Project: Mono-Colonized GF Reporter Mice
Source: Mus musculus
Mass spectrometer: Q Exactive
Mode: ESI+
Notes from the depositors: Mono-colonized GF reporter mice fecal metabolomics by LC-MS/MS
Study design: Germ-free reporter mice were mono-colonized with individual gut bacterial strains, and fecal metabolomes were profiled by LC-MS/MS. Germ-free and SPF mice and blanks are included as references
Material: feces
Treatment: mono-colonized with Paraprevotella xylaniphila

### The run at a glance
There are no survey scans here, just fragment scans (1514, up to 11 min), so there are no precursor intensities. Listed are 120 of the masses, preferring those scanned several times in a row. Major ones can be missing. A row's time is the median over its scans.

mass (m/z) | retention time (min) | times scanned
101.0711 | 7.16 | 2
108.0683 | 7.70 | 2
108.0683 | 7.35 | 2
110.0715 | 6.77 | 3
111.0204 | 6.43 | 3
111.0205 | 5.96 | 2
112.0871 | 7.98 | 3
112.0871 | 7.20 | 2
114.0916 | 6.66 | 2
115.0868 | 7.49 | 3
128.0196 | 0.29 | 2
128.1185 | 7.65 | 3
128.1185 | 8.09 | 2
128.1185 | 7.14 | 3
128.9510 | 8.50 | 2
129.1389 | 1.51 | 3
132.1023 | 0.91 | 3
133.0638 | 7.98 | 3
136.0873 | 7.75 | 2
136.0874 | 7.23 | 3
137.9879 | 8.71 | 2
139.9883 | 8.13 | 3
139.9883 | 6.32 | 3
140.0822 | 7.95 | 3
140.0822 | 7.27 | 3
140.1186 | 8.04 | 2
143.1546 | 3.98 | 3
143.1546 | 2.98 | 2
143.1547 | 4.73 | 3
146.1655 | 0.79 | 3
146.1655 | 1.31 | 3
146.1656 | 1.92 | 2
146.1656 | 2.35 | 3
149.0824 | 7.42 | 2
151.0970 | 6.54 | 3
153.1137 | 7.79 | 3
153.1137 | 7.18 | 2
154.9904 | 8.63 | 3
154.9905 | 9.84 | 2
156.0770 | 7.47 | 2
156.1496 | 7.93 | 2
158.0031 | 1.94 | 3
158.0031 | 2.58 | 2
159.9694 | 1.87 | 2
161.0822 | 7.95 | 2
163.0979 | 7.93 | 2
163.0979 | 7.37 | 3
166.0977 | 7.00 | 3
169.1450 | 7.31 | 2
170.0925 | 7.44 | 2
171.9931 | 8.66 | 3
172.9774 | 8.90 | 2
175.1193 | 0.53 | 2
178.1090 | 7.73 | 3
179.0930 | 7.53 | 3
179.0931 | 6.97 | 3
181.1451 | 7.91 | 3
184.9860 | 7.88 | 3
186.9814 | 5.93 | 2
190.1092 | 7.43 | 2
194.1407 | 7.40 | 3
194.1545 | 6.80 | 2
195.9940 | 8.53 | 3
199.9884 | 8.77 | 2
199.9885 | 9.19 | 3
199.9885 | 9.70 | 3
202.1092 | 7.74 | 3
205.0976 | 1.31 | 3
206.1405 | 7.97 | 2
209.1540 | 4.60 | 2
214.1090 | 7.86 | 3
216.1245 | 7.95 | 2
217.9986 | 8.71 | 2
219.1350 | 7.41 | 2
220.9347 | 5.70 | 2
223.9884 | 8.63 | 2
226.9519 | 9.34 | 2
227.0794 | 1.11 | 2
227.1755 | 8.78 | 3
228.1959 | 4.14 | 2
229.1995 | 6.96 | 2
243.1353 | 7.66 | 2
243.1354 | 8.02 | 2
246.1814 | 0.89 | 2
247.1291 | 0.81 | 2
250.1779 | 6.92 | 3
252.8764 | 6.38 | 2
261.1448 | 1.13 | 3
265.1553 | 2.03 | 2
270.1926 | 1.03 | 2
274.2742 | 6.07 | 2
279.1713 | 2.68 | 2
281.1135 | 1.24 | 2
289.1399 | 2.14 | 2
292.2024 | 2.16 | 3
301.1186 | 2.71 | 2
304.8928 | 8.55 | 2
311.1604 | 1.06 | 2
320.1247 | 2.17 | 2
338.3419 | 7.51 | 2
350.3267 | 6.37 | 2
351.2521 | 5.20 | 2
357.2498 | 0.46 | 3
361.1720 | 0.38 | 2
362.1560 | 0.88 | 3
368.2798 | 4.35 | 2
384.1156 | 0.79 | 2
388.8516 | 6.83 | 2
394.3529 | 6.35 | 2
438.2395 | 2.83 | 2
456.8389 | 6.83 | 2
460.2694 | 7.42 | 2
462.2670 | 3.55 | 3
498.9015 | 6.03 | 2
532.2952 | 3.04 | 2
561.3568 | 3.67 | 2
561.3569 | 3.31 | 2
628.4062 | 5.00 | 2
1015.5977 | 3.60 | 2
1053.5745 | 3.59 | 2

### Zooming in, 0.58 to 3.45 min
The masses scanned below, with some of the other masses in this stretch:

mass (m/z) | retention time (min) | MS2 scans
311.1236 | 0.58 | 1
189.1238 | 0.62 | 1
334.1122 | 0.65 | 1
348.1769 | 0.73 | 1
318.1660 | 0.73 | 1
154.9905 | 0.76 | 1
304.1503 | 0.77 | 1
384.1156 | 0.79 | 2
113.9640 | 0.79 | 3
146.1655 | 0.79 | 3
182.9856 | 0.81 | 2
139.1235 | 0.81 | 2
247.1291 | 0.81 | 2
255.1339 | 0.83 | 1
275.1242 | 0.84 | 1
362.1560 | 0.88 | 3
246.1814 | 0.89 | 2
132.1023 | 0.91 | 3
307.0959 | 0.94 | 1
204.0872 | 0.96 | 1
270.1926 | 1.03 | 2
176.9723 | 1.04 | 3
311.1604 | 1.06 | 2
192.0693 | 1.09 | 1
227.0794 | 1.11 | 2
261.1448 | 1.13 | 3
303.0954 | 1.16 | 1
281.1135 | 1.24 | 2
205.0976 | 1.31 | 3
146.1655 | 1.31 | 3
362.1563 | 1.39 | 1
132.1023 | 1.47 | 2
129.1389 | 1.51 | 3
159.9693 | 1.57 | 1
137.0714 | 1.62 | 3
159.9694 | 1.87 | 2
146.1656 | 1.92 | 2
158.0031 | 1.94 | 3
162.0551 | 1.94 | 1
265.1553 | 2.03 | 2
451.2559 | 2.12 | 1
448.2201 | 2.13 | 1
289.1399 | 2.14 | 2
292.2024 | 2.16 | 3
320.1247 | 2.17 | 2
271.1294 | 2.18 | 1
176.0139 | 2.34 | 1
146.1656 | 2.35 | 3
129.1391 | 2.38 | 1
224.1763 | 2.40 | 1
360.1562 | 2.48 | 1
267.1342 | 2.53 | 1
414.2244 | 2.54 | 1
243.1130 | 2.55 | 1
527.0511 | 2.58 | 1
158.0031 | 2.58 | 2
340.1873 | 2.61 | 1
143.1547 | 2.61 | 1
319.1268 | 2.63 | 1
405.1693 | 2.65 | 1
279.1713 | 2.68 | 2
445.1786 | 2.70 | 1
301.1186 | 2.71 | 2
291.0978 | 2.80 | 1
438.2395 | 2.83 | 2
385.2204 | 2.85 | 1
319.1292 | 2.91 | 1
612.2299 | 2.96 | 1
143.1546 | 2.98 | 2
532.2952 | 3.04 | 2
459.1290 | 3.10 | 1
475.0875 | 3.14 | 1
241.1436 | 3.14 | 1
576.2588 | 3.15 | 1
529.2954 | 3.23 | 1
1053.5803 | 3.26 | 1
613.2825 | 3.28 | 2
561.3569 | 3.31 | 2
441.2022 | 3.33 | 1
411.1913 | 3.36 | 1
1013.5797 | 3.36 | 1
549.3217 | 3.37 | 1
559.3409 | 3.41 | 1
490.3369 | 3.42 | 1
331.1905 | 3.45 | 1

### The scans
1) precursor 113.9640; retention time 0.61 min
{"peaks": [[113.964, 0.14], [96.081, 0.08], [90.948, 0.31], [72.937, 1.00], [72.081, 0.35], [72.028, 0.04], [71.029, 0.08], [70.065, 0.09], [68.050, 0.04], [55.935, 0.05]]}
Reads as iron adduct ion (FeC2H4NO+). This scan alone may not settle the call. (p = 0.95)

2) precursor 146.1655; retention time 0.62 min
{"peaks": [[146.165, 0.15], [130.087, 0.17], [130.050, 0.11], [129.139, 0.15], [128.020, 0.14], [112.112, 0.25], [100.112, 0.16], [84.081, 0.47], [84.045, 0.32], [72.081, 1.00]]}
C7H19N3, seen as [M+H]+; assigned to spermidine, NCCCCNCCCN. Some main peaks are unassigned, so the spectrum may be mixed.

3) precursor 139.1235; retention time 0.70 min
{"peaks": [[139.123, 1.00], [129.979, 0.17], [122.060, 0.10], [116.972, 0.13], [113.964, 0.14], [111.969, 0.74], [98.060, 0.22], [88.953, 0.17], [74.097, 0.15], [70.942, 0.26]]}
Tentative composition C8H15N2+. This spectrum alone may not be enough to confirm it. Some main peaks are unassigned, so the spectrum may be mixed.

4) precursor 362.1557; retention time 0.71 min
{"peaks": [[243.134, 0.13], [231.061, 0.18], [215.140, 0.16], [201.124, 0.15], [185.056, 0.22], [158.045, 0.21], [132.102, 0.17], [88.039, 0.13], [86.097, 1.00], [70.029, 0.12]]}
Likely formula C14H23N3O8 ([M+H]+, ion C14H24N3O8+). (p = 0.99). Likely class: Polypeptides.
Candidates for C14H23N3O8 [M+H]+, with the chance of each:
  Asp-Asp-Ile, CCC(C)C(NC(=O)C(CC(=O)O)NC(=O)C(N)CC(=O)O)C(=O)O: 0.15
  Asp-Asp-Leu, CC(C)CC(NC(=O)C(CC(=O)O)NC(=O)C(N)CC(=O)O)C(=O)O: 0.14
  something else: 0.71
Fragment ions:
  243.134 C11H19N2O4+
  231.061 C8H11N2O6+
  215.140 C10H19N2O3+
  201.124 C9H17N2O3+
  185.056 C7H9N2O4+
  158.045 C6H8NO4+
  132.102 C6H14NO2+
  88.039 C3H6NO2+
  86.097 C5H12N+
  70.029 C3H4NO+

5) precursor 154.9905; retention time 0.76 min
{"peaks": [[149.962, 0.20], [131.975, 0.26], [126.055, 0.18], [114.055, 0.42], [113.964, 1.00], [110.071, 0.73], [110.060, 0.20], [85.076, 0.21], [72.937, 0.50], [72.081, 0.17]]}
Reads as iron adduct ion (FeC4H7N2O+). (p = 0.97)

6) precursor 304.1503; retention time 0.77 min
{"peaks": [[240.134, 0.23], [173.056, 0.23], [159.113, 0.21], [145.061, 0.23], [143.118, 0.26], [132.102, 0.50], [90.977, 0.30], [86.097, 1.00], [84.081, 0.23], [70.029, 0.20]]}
Likely formula C12H21N3O6 ([M+H]+, ion C12H22N3O6+). (p = 0.98).
Candidates for C12H21N3O6 [M+H]+, with the chance of each:
  Asp-Gly-Ile, CCC(C)C(NC(=O)CNC(=O)C(N)CC(=O)O)C(=O)O: 0.12
  Asp-Gly-Leu, CC(C)CC(NC(=O)CNC(=O)C(N)CC(=O)O)C(=O)O: 0.05
  Gly-Asp-Ile, CCC(C)C(NC(=O)C(CC(=O)O)NC(=O)CN)C(=O)O: 0.03
  something else: 0.80
Fragment ions:
  240.134 C11H18N3O3+ (CH2O2 + H2O lost)
  173.056 C6H9N2O4+
  159.113 C7H15N2O2+
  145.061 C5H9N2O3+
  143.118 C7H15N2O+
  132.102 C6H14NO2+
  86.097 C5H12N+
  84.081 C5H10N+
  70.029 C3H4NO+

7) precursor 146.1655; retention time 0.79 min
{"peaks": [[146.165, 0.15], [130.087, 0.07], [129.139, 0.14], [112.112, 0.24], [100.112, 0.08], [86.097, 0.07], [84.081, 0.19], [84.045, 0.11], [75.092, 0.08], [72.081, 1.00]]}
C7H19N3, seen as [M+H]+; assigned to spermidine, NCCCCNCCCN. (p = 0.91).
Candidates for C7H19N3 [M+H]+, with the chance of each:
  spermidine, NCCCCNCCCN: 0.91
  something else: 0.09
Fragment ions:
  146.165 precursor
  129.139 C7H17N2+ (NH3 lost)
  100.112 C6H14N+ (CH6N2 lost)
  86.097 C5H12N+ (C2H8N2 lost)
  75.092 C3H11N2+ (C4H9N lost)
  72.081 C4H10N+ (*CCCCN)

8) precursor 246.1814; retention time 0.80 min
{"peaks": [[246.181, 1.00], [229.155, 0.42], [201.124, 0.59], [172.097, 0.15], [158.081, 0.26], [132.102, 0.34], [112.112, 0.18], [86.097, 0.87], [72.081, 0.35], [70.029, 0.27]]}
Likely formula C11H23N3O3 ([M+H]+, ion C11H24N3O3+). (p = 0.84).
Candidates for C11H23N3O3 [M+H]+, with the chance of each:
  N8-succinylspermidine, NCCCNCCCCNC(=O)CCC(=O)O: 0.49
  something else: 0.51
Fragment ions:
  246.181 precursor
  229.155 C11H21N2O3+ (NH3 lost)
  201.124 C9H17N2O3+ (C2H7N lost)
  172.097 C8H14NO3+ (C3H10N2 lost)
  158.081 C7H12NO3+ (C4H12N2 lost)
  132.102 C6H14NO2+
  112.112 C7H14N+
  86.097 C5H12N+
  72.081 C4H10N+
  70.029 C3H4NO+

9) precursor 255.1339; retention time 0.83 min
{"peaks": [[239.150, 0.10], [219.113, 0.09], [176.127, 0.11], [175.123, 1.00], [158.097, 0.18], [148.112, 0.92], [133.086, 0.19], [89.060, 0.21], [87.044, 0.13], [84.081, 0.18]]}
Tentatively pyrraline, NC(CCCCn1c(C=O)ccc1CO)C(=O)O (C12H18N2O4, [M+H]+). (p = 0.55). Likely class: Carboxylic acids and derivatives.
Candidates for C12H18N2O4 [M+H]+, with the chance of each:
  pyrraline, NC(CCCCn1c(C=O)ccc1CO)C(=O)O: 0.55
  something else: 0.45
Fragment ions:
  219.113 C12H15N2O2+ (2 H2O lost)
  175.123 C11H15N2+ (CH4O4 lost)
  158.097 C11H12N+
  148.112 C10H14N+
  133.086 C6H13O3+
  89.060 C4H9O2+
  87.044 C4H7O2+
  84.081 C5H10N+

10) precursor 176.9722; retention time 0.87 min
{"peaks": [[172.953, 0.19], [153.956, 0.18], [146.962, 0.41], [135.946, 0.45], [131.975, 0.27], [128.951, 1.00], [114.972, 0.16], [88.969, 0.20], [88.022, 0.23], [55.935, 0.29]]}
Reads as inorganic or metal-containing ion. (p = 0.80)

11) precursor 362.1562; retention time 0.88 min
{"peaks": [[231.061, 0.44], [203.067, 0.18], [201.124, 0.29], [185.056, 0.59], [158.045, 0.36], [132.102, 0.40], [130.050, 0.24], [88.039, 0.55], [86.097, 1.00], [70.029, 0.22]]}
Likely formula C14H23N3O8 ([M+H]+, ion C14H24N3O8+). (p = 0.96).
Candidates for C14H23N3O8 [M+H]+, with the chance of each:
  Asp-Asp-Ile, CCC(C)C(NC(=O)C(CC(=O)O)NC(=O)C(N)CC(=O)O)C(=O)O: 0.12
  Asp-Asp-Leu, CC(C)CC(NC(=O)C(CC(=O)O)NC(=O)C(N)CC(=O)O)C(=O)O: 0.11
  something else: 0.77
Fragment ions:
  231.061 C8H11N2O6+
  203.067 C7H11N2O5+
  201.124 C9H17N2O3+
  185.056 C7H9N2O4+
  158.045 C6H8NO4+
  132.102 C6H14NO2+
  130.050 C5H8NO3+
  88.039 C3H6NO2+
  86.097 C5H12N+
  70.029 C3H4NO+

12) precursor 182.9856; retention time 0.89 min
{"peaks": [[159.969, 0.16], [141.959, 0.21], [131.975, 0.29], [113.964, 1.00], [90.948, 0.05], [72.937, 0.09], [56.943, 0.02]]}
Reads as inorganic or metal-containing ion. (p = 0.80)

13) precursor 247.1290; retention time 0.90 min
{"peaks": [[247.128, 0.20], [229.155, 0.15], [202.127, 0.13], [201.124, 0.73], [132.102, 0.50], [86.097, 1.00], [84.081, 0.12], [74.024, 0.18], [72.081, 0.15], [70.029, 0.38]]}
Likely formula C10H18N2O5 ([M+H]+, ion C10H19N2O5+). (p = 0.95).
Candidates for C10H18N2O5 [M+H]+, with the chance of each:
  beta-Aspartylleucine, CC(C)CC(NC(=O)CC(N)C(=O)O)C(=O)O: 0.43
  Asp-Ile, CCC(C)C(NC(=O)C(N)CC(=O)O)C(=O)O: 0.03
  something else: 0.54
Fragment ions:
  247.128 precursor
  201.124 C9H17N2O3+ (CH2O2 lost)
  132.102 C6H14NO2+
  86.097 C5H12N+
  84.081 C5H10N+
  74.024 C2H4NO2+
  72.081 C4H10N+
  70.029 C3H4NO+

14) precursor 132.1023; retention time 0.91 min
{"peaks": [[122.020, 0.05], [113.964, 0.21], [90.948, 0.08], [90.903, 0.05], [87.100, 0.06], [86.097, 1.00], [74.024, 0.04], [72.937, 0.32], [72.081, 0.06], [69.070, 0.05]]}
The ion is C6H14NO2+. Possibly formed in the source. (p = 1.00).
Fragment ions:
  86.097 C5H12N+ (CH2O2 lost)
  74.024 C2H4NO2+ (C4H10 lost)
  72.081 C4H10N+ (C2H4O2 lost)
  69.070 C5H9+ (CH5NO2 lost)

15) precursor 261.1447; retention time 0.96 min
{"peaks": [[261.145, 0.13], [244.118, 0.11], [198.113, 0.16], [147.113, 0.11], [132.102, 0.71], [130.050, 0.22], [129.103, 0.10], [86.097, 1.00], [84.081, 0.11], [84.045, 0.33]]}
[M+H]+, C11H20N2O5, CC(C)CC(N=C(O)CCC(N)C(=O)O)C(=O)O, gamma-Glutamylleucine [level 2] No standard was run, so an isomer is possible.
Fragment ions:
  261.145 precursor
  244.118 C11H18NO5+ (NH3 lost)
  198.113 C10H16NO3+ (CH5NO2 lost)
  132.102 C6H14NO2+
  130.050 C5H8NO3+
  86.097 C5H12N+
  84.045 C4H6NO+

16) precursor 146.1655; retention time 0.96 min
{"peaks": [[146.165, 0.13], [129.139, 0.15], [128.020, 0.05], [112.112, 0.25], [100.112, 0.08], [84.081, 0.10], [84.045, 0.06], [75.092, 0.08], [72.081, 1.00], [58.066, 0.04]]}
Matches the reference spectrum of spermidine. Formula C7H19N3, ion [M+H]+, structure NCCCCNCCCN.
Fragment ions:
  146.165 precursor
  129.139 C7H17N2+ (NH3 lost)
  75.092 C3H11N2+ (C4H9N lost)
  72.081 C4H10N+ (*CCCCN)
  58.066 C3H8N+ (C4H12N2 lost)

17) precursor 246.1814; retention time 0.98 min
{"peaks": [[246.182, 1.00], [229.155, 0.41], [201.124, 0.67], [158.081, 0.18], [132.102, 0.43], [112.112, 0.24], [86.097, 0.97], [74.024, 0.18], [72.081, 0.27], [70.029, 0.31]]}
Likely formula C11H23N3O3 ([M+H]+, ion C11H24N3O3+). (p = 0.84).
Candidates for C11H23N3O3 [M+H]+, with the chance of each:
  N8-succinylspermidine, NCCCNCCCCNC(=O)CCC(=O)O: 0.49
  something else: 0.51
Fragment ions:
  246.182 precursor
  229.155 C11H21N2O3+ (NH3 lost)
  201.124 C9H17N2O3+ (C2H7N lost)
  158.081 C7H12NO3+ (C4H12N2 lost)
  132.102 C6H14NO2+
  112.112 C7H14N+
  86.097 C5H12N+
  74.024 C2H4NO2+
  72.081 C4H10N+
  70.029 C3H4NO+

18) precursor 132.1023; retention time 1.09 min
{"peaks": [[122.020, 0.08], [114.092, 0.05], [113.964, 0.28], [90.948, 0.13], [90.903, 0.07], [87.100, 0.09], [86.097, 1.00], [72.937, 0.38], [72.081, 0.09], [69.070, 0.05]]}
Likely formula C6H13NO2 ([M+H]+, ion C6H14NO2+). (p = 0.98).
Candidates for C6H13NO2 [M+H]+, with the chance of each:
  Leucine, CC(C)CC(N)C(=O)O: 0.29
  Isoleucine, CCC(C)C(N)C(=O)O: 0.12
  Norleucine, CCCCC(N)C(=O)O: 0.05
  something else: 0.54
Fragment ions:
  114.092 C6H12NO+ (H2O lost)
  86.097 C5H12N+ (CH2O2 lost)
  72.081 C4H10N+ (C2H4O2 lost)
  69.070 C5H9+ (CH5NO2 lost)

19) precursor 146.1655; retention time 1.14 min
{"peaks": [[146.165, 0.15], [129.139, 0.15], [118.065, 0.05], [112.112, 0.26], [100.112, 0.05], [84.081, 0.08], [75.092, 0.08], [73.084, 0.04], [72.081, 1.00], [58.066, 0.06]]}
C7H19N3, seen as [M+H]+. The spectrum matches spermidine, NCCCCNCCCN (MSI level 2).
Fragment ions:
  146.165 precursor
  129.139 C7H17N2+ (NH3 lost)
  75.092 C3H11N2+ (C4H9N lost)
  72.081 C4H10N+ (*CCCCN)
  58.066 C3H8N+ (C4H12N2 lost)

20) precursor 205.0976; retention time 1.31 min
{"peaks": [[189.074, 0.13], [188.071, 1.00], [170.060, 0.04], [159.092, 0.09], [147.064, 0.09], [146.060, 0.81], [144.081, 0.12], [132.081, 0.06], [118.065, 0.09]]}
[M+H]+ of Tryptophan (C11H12N2O2); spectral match. NC(Cc1c[nH]c2ccccc12)C(=O)O The spectrum does not separate it from O=C(O)CNCc1c[nH]c2ccccc12.
Fragment ions:
  188.071 C11H10NO2+ (NH3 lost)
  170.060 C11H8NO+ (H2O + NH3 lost)
  159.092 C10H11N2+ (CH2O2 lost)
  146.060 C9H8NO+ (C2H5NO lost)
  144.081 C10H10N+ (CH3NO2 lost)
  132.081 C9H10N+ (C2H3NO2 lost)
  118.065 C8H8N+ (C3H5NO2 lost)

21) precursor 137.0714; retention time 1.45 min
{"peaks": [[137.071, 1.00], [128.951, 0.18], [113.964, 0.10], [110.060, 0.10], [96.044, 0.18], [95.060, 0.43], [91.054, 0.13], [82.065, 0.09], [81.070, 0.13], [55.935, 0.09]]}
The ion is C7H9N2O+. (p = 0.91).
Fragment ions:
  137.071 precursor
  110.060 C6H8NO+ (HCN lost)
  96.044 C5H6NO+ (C2H3N lost)
  95.060 C5H7N2+ (C2H2O lost)
  82.065 C5H8N+ (C2HNO lost)
  81.070 C6H9+ (CN2O lost)

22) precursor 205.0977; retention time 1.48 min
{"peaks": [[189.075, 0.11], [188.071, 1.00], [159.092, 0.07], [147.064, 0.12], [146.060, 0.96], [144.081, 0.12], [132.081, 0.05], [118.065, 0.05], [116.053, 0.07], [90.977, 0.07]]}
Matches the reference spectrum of Tryptophan. Formula C11H12N2O2, ion [M+H]+, structure NC(Cc1c[nH]c2ccccc12)C(=O)O. Could also be O=C(O)CNCc1c[nH]c2ccccc12.
Fragment ions:
  188.071 C11H10NO2+ (NH3 lost)
  159.092 C10H11N2+ (CH2O2 lost)
  146.060 C9H8NO+ (C2H5NO lost)
  144.081 C10H10N+ (CH3NO2 lost)
  132.081 C9H10N+ (C2H3NO2 lost)
  118.065 C8H8N+ (C3H5NO2 lost)

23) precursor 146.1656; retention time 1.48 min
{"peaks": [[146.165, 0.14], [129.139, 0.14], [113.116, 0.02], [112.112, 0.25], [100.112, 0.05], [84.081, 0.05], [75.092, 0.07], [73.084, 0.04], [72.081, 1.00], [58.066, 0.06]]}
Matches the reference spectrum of spermidine. Formula C7H19N3, ion [M+H]+, structure NCCCCNCCCN. Isomers are not excluded.
Fragment ions:
  146.165 precursor
  129.139 C7H17N2+ (NH3 lost)
  75.092 C3H11N2+ (C4H9N lost)
  72.081 C4H10N+ (*CCCCN)
  58.066 C3H8N+ (C4H12N2 lost)

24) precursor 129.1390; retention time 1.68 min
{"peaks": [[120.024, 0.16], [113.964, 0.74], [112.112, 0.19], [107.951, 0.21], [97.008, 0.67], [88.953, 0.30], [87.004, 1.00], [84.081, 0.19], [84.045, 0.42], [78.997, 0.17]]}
Tentative composition C7H17N2+. Another ion of the same compound would help confirm this. Some main peaks are unassigned, so the spectrum may be mixed.

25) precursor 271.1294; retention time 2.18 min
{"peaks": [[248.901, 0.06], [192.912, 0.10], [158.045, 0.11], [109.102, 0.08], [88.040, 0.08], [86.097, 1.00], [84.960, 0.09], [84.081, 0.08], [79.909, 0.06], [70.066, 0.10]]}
Tentative composition C12H19N2O5+. (p = 0.65). Likely class: Carboxylic acids and derivatives.
Fragment ions:
  158.045 C6H8NO4+
  109.102 C8H13+
  88.040 C3H6NO2+
  86.097 C5H12N+
  84.081 C5H10N+
  70.066 C4H8N+

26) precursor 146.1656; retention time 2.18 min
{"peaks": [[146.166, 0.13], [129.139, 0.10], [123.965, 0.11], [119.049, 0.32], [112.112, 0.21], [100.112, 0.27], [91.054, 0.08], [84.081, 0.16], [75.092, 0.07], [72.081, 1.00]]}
Likely spermidine, NCCCCNCCCN or a close isomer (C7H19N3, [M+H]+). (p = 0.81). Likely class: Organonitrogen compounds.
Candidates for C7H19N3 [M+H]+, with the chance of each:
  spermidine, NCCCCNCCCN: 0.31
  something else: 0.69
Fragment ions:
  146.166 precursor
  129.139 C7H17N2+ (NH3 lost)
  100.112 C6H14N+ (CH6N2 lost)
  75.092 C3H11N2+ (C4H9N lost)
  72.081 C4H10N+ (C3H10N2 lost)

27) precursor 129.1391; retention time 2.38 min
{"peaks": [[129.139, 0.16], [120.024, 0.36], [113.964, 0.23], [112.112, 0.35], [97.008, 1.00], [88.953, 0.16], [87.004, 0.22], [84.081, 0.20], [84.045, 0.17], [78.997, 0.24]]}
Elutes with scan 26, and the two masses fit one molecule, C7H19N3, as [M+H]+ there and [M+H-NH3]+ here. So this ion is probably C7H17N2+.

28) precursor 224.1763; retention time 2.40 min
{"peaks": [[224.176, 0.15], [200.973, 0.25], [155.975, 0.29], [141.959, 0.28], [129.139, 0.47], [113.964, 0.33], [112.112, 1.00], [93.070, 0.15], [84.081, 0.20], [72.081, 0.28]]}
Fragments with one fitting formula: 129.139 C7H17N2+, 112.112 C7H14N+, 93.070 C7H9+, 84.081 C5H10N+, 72.081 C4H10N+. Commonly read as 84.081 (lysine or pipecolate immonium), though other structures fit.

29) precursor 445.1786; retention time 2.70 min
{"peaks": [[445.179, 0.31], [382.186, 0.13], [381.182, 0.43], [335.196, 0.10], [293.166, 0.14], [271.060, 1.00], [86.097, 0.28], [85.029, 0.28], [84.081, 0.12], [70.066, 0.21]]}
Tentative composition C18H34N2NaO5S2+. Another ion of the same compound would help confirm this. (p = 0.80).
Fragment ions:
  445.179 precursor
  381.182 C17H30N2NaO4S+ (CH4OS lost)
  335.196 C16H28N2NaO4+
  293.166 C14H26N2NaOS+
  271.060 C10H16NaO5S+
  86.097 C5H12N+
  85.029 C4H5O2+
  84.081 C5H10N+
  70.066 C4H8N+

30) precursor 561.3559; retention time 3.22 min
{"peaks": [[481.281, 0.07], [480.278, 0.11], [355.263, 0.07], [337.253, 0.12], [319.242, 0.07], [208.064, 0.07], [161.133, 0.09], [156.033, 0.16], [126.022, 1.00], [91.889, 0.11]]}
Likely formula C28H49NO7S ([M+NH4]+, ion C28H53N2O7S+). This scan alone may not settle the call. (p = 0.84).
Candidates for C28H49NO7S [M+NH4]+, with the chance of each:
  CCC1C(O)C2C3CCC(C(C)CCC(=O)NCCS(=O)(=O)O)C3(C)CC(O)C2C2(C)CCC(O)CC12: 0.15
  CCOC1CC2CC(O)CCC2(C)C2CC(O)C3(C)C(C(C)CCC(=O)NCCS(=O)(=O)O)CCC3C12 (in silico): 0.04
  CCOC1CCC2(C)C(C1)CC(O)C1C2CC(O)C2(C)C(C(C)CCC(=O)NCCS(=O)(=O)O)CCC12 (in silico): 0.04
  something else: 0.77
Fragment ions:
  480.278 C26H42NO5S+
  337.253 C16H37N2O3S+
  319.242 C16H35N2O2S+
  208.064 C7H14NO4S+
  161.133 C12H17+
  156.033 C3H10NO4S+
  126.022 C2H8NO3S+

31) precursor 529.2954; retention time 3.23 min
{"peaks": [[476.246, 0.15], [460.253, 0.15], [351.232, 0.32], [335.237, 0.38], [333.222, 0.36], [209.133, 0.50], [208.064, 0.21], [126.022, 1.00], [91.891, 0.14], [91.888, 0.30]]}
Tentative composition C26H45N2O7S+. (p = 0.80).
Fragment ions:
  476.246 C26H38NO5S+ (2 H2O + NH3 lost)
  208.064 C7H14NO4S+
  126.022 C2H8NO3S+

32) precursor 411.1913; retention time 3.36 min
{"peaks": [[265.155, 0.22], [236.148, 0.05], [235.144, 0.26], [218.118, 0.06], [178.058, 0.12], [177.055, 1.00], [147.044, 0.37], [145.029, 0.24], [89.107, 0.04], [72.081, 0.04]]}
Likely COc1cc(C=CC(=O)NCCCCNC(=O)C=Cc2ccc(O)cc2)ccc1O (C23H26N2O5, [M+H]+). (p = 0.72).
Candidates for C23H26N2O5 [M+H]+, with the chance of each:
  COc1cc(C=CC(=O)NCCCCNC(=O)C=Cc2ccc(O)cc2)ccc1O: 0.72
  Coumaroyl feruloylputrescine, COc1cc(C=CC(=O)N(CCCCN)C(=O)C=Cc2ccc(O)cc2)ccc1O: 0.04
  something else: 0.24
Fragment ions:
  265.155 C14H21N2O3+
  235.144 C13H19N2O2+ (*NCCCCNC(=O)C=Cc1ccc(O)cc1)
  218.118 C13H16NO2+ (*CCCCNC(=O)C=Cc1ccc(O)cc1)
  177.055 C10H9O3+ feruloyl acylium
  147.044 C9H7O2+ coumaroyl acylium
  145.029 C9H5O2+

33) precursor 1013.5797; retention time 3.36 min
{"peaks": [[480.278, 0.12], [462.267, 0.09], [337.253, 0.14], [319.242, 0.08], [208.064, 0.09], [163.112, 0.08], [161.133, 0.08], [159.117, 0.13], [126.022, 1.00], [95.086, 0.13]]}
Tentative composition C52H89N2O13S2+. Another ion of the same compound would help confirm this. (p = 0.88).
Fragment ions:
  208.064 C7H14NO4S+
  163.112 C11H15O+
  161.133 C12H17+
  159.117 C12H15+
  126.022 C2H8NO3S+
  95.086 C7H11+

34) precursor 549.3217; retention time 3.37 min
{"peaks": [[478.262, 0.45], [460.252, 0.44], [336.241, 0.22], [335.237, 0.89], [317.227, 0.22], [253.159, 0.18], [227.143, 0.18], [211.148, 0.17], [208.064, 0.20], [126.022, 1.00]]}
Tentative composition C26H49N2O8S+. This scan alone may not settle the call. (p = 0.70).
Fragment ions:
  478.262 C26H40NO5S+
  460.252 C26H38NO4S+
  317.227 C16H33N2O2S+
  227.143 C16H19O+
  211.148 C16H19+
  208.064 C7H14NO4S+
  126.022 C2H8NO3S+

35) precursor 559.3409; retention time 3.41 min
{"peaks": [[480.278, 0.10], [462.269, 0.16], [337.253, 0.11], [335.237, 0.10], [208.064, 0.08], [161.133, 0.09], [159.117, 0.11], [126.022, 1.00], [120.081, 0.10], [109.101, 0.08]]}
Likely formula C28H47NO7S ([M+NH4]+, ion C28H51N2O7S+). (p = 0.74).
Candidates for C28H47NO7S [M+NH4]+, with the chance of each:
  CC(=O)OC1CCC2(C)C(C1)CC(O)C1C2CCC2(C)C(C(C)CCC(=O)NCCS(=O)(=O)O)CCC12: 0.39
  CC(CCC(=O)NCCS(=O)(=O)O)C1CCC23C(C)OC4CC5CC(O)CCC5(C)C(CC(O)C12C)C43: 0.04
  something else: 0.57
Fragment ions:
  480.278 C26H42NO5S+
  462.269 C26H40NO4S+
  337.253 C16H37N2O3S+
  335.237 C16H35N2O3S+
  208.064 C7H14NO4S+
  161.133 C12H17+
  159.117 C12H15+
  126.022 C2H8NO3S+
  120.081 C8H10N+
  109.101 C8H13+

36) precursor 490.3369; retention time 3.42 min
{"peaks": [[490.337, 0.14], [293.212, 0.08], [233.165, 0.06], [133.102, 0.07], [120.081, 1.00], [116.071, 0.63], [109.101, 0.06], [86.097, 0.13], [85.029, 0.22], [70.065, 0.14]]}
Tentatively the lipid CAR 18:1;O4 (C25H47NO8, [M+H]+). This scan alone may not settle the call. (p = 0.74).
Fragment ions:
  490.337 precursor
  133.102 C10H13+
  120.081 C8H10N+
  116.071 C5H10NO2+
  109.101 C8H13+
  86.097 C5H12N+
  85.029 C4H5O2+
  70.065 C4H8N+

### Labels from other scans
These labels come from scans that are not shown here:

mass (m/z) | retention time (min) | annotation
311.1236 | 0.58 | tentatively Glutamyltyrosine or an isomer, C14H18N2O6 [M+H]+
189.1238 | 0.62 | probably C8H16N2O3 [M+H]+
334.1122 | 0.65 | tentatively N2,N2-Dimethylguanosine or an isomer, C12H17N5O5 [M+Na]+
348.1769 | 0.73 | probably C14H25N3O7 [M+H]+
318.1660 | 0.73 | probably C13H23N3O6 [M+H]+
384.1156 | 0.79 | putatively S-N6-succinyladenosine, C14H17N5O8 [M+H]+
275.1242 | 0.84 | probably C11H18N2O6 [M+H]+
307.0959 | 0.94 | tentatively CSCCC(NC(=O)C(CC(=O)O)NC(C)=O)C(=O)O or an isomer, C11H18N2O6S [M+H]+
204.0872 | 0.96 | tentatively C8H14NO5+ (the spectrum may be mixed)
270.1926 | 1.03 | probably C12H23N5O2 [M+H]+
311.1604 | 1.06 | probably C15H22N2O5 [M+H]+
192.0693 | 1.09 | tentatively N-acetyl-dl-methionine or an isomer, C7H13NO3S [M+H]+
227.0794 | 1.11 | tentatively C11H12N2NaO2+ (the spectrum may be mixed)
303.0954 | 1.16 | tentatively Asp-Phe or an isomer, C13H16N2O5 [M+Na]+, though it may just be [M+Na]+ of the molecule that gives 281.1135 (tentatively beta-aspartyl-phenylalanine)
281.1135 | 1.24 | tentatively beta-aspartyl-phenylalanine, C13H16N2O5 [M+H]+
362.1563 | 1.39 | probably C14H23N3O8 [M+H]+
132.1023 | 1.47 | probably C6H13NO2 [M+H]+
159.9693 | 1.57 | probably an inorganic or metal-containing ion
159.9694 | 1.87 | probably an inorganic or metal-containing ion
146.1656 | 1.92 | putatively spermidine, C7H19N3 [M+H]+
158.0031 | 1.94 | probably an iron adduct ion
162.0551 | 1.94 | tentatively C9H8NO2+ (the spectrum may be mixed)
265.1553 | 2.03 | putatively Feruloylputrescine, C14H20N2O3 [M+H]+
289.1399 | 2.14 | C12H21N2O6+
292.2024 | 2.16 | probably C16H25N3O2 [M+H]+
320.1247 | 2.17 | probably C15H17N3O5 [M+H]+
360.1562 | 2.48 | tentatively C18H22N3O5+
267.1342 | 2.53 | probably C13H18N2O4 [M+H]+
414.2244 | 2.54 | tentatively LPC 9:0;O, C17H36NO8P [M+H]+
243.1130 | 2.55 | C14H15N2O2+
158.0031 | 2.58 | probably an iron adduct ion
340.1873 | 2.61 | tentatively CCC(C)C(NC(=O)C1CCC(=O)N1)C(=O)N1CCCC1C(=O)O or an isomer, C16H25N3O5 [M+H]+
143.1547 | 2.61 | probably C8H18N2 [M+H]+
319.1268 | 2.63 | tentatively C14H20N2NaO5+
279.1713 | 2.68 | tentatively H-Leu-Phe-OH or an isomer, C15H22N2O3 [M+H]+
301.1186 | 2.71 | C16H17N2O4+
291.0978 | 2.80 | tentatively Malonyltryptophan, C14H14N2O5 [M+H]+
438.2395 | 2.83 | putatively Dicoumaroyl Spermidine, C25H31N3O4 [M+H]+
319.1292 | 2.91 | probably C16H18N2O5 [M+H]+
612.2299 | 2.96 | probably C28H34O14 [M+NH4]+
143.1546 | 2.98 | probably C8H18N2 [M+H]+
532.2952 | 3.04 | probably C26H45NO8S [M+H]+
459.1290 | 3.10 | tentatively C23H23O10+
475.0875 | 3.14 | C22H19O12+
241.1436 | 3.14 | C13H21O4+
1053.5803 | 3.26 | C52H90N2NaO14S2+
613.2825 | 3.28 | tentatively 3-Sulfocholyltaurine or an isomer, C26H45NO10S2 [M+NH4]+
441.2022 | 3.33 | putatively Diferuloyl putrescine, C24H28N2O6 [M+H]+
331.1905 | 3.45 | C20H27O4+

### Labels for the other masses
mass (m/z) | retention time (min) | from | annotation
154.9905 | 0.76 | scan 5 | probably an iron adduct ion
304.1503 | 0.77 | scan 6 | probably C12H21N3O6 [M+H]+
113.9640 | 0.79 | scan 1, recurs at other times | probably an iron adduct ion (perhaps background, or a peak's tail)
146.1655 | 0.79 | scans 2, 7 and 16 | likely spermidine, C7H19N3 [M+H]+ (the spectrum may be mixed)
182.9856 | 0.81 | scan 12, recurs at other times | probably an inorganic or metal-containing ion (perhaps background, or a peak's tail)
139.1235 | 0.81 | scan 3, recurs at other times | tentatively C8H15N2+ (the spectrum may be mixed) (perhaps background, or a peak's tail)
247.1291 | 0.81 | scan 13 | probably C10H18N2O5 [M+H]+
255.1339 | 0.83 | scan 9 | tentatively pyrraline, C12H18N2O4 [M+H]+
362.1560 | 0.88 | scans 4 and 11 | probably C14H23N3O8 [M+H]+
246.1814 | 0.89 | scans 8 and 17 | probably C11H23N3O3 [M+H]+
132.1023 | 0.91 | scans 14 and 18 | probably C6H13NO2 [M+H]+
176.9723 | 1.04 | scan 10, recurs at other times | probably an inorganic or metal-containing ion (perhaps background, or a peak's tail)
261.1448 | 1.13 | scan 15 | putatively gamma-Glutamylleucine or an isomer, C11H20N2O5 [M+H]+
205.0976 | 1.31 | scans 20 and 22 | putatively Tryptophan or an isomer, C11H12N2O2 [M+H]+
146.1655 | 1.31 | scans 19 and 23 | putatively spermidine, C7H19N3 [M+H]+
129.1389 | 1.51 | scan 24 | tentatively C7H17N2+ (the spectrum may be mixed)
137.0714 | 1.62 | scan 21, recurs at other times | C7H9N2O+ (perhaps background, or a peak's tail)
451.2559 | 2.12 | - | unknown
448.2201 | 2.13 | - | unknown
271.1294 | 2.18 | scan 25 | tentatively C12H19N2O5+
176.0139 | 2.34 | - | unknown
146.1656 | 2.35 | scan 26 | likely spermidine or an isomer, C7H19N3 [M+H]+
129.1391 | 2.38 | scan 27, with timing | probably [M+H-NH3]+ of the molecule that gives 146.1656 (likely spermidine or an isomer)
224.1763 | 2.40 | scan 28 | unknown
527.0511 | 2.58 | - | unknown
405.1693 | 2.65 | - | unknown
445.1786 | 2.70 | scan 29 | tentatively C18H34N2NaO5S2+
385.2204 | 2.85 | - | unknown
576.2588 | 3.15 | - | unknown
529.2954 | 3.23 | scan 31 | tentatively C26H45N2O7S+
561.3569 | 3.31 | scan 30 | probably C28H49NO7S [M+NH4]+
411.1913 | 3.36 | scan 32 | likely COc1cc(C=CC(=O)NCCCCNC(=O)C=Cc2ccc(O)cc2)ccc1O, C23H26N2O5 [M+H]+
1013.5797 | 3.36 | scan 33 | tentatively C52H89N2O13S2+
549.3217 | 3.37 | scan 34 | tentatively C26H49N2O8S+
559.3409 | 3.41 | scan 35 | probably C28H47NO7S [M+NH4]+
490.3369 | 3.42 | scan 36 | tentatively CAR 18:1;O4, C25H47NO8 [M+H]+

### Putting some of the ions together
- At 2.35 min, 2 masses probably come from one molecule, likely spermidine or an isomer (C7H19N3): 146.1656 [M+H]+ and 129.1391 [M+H-NH3]+.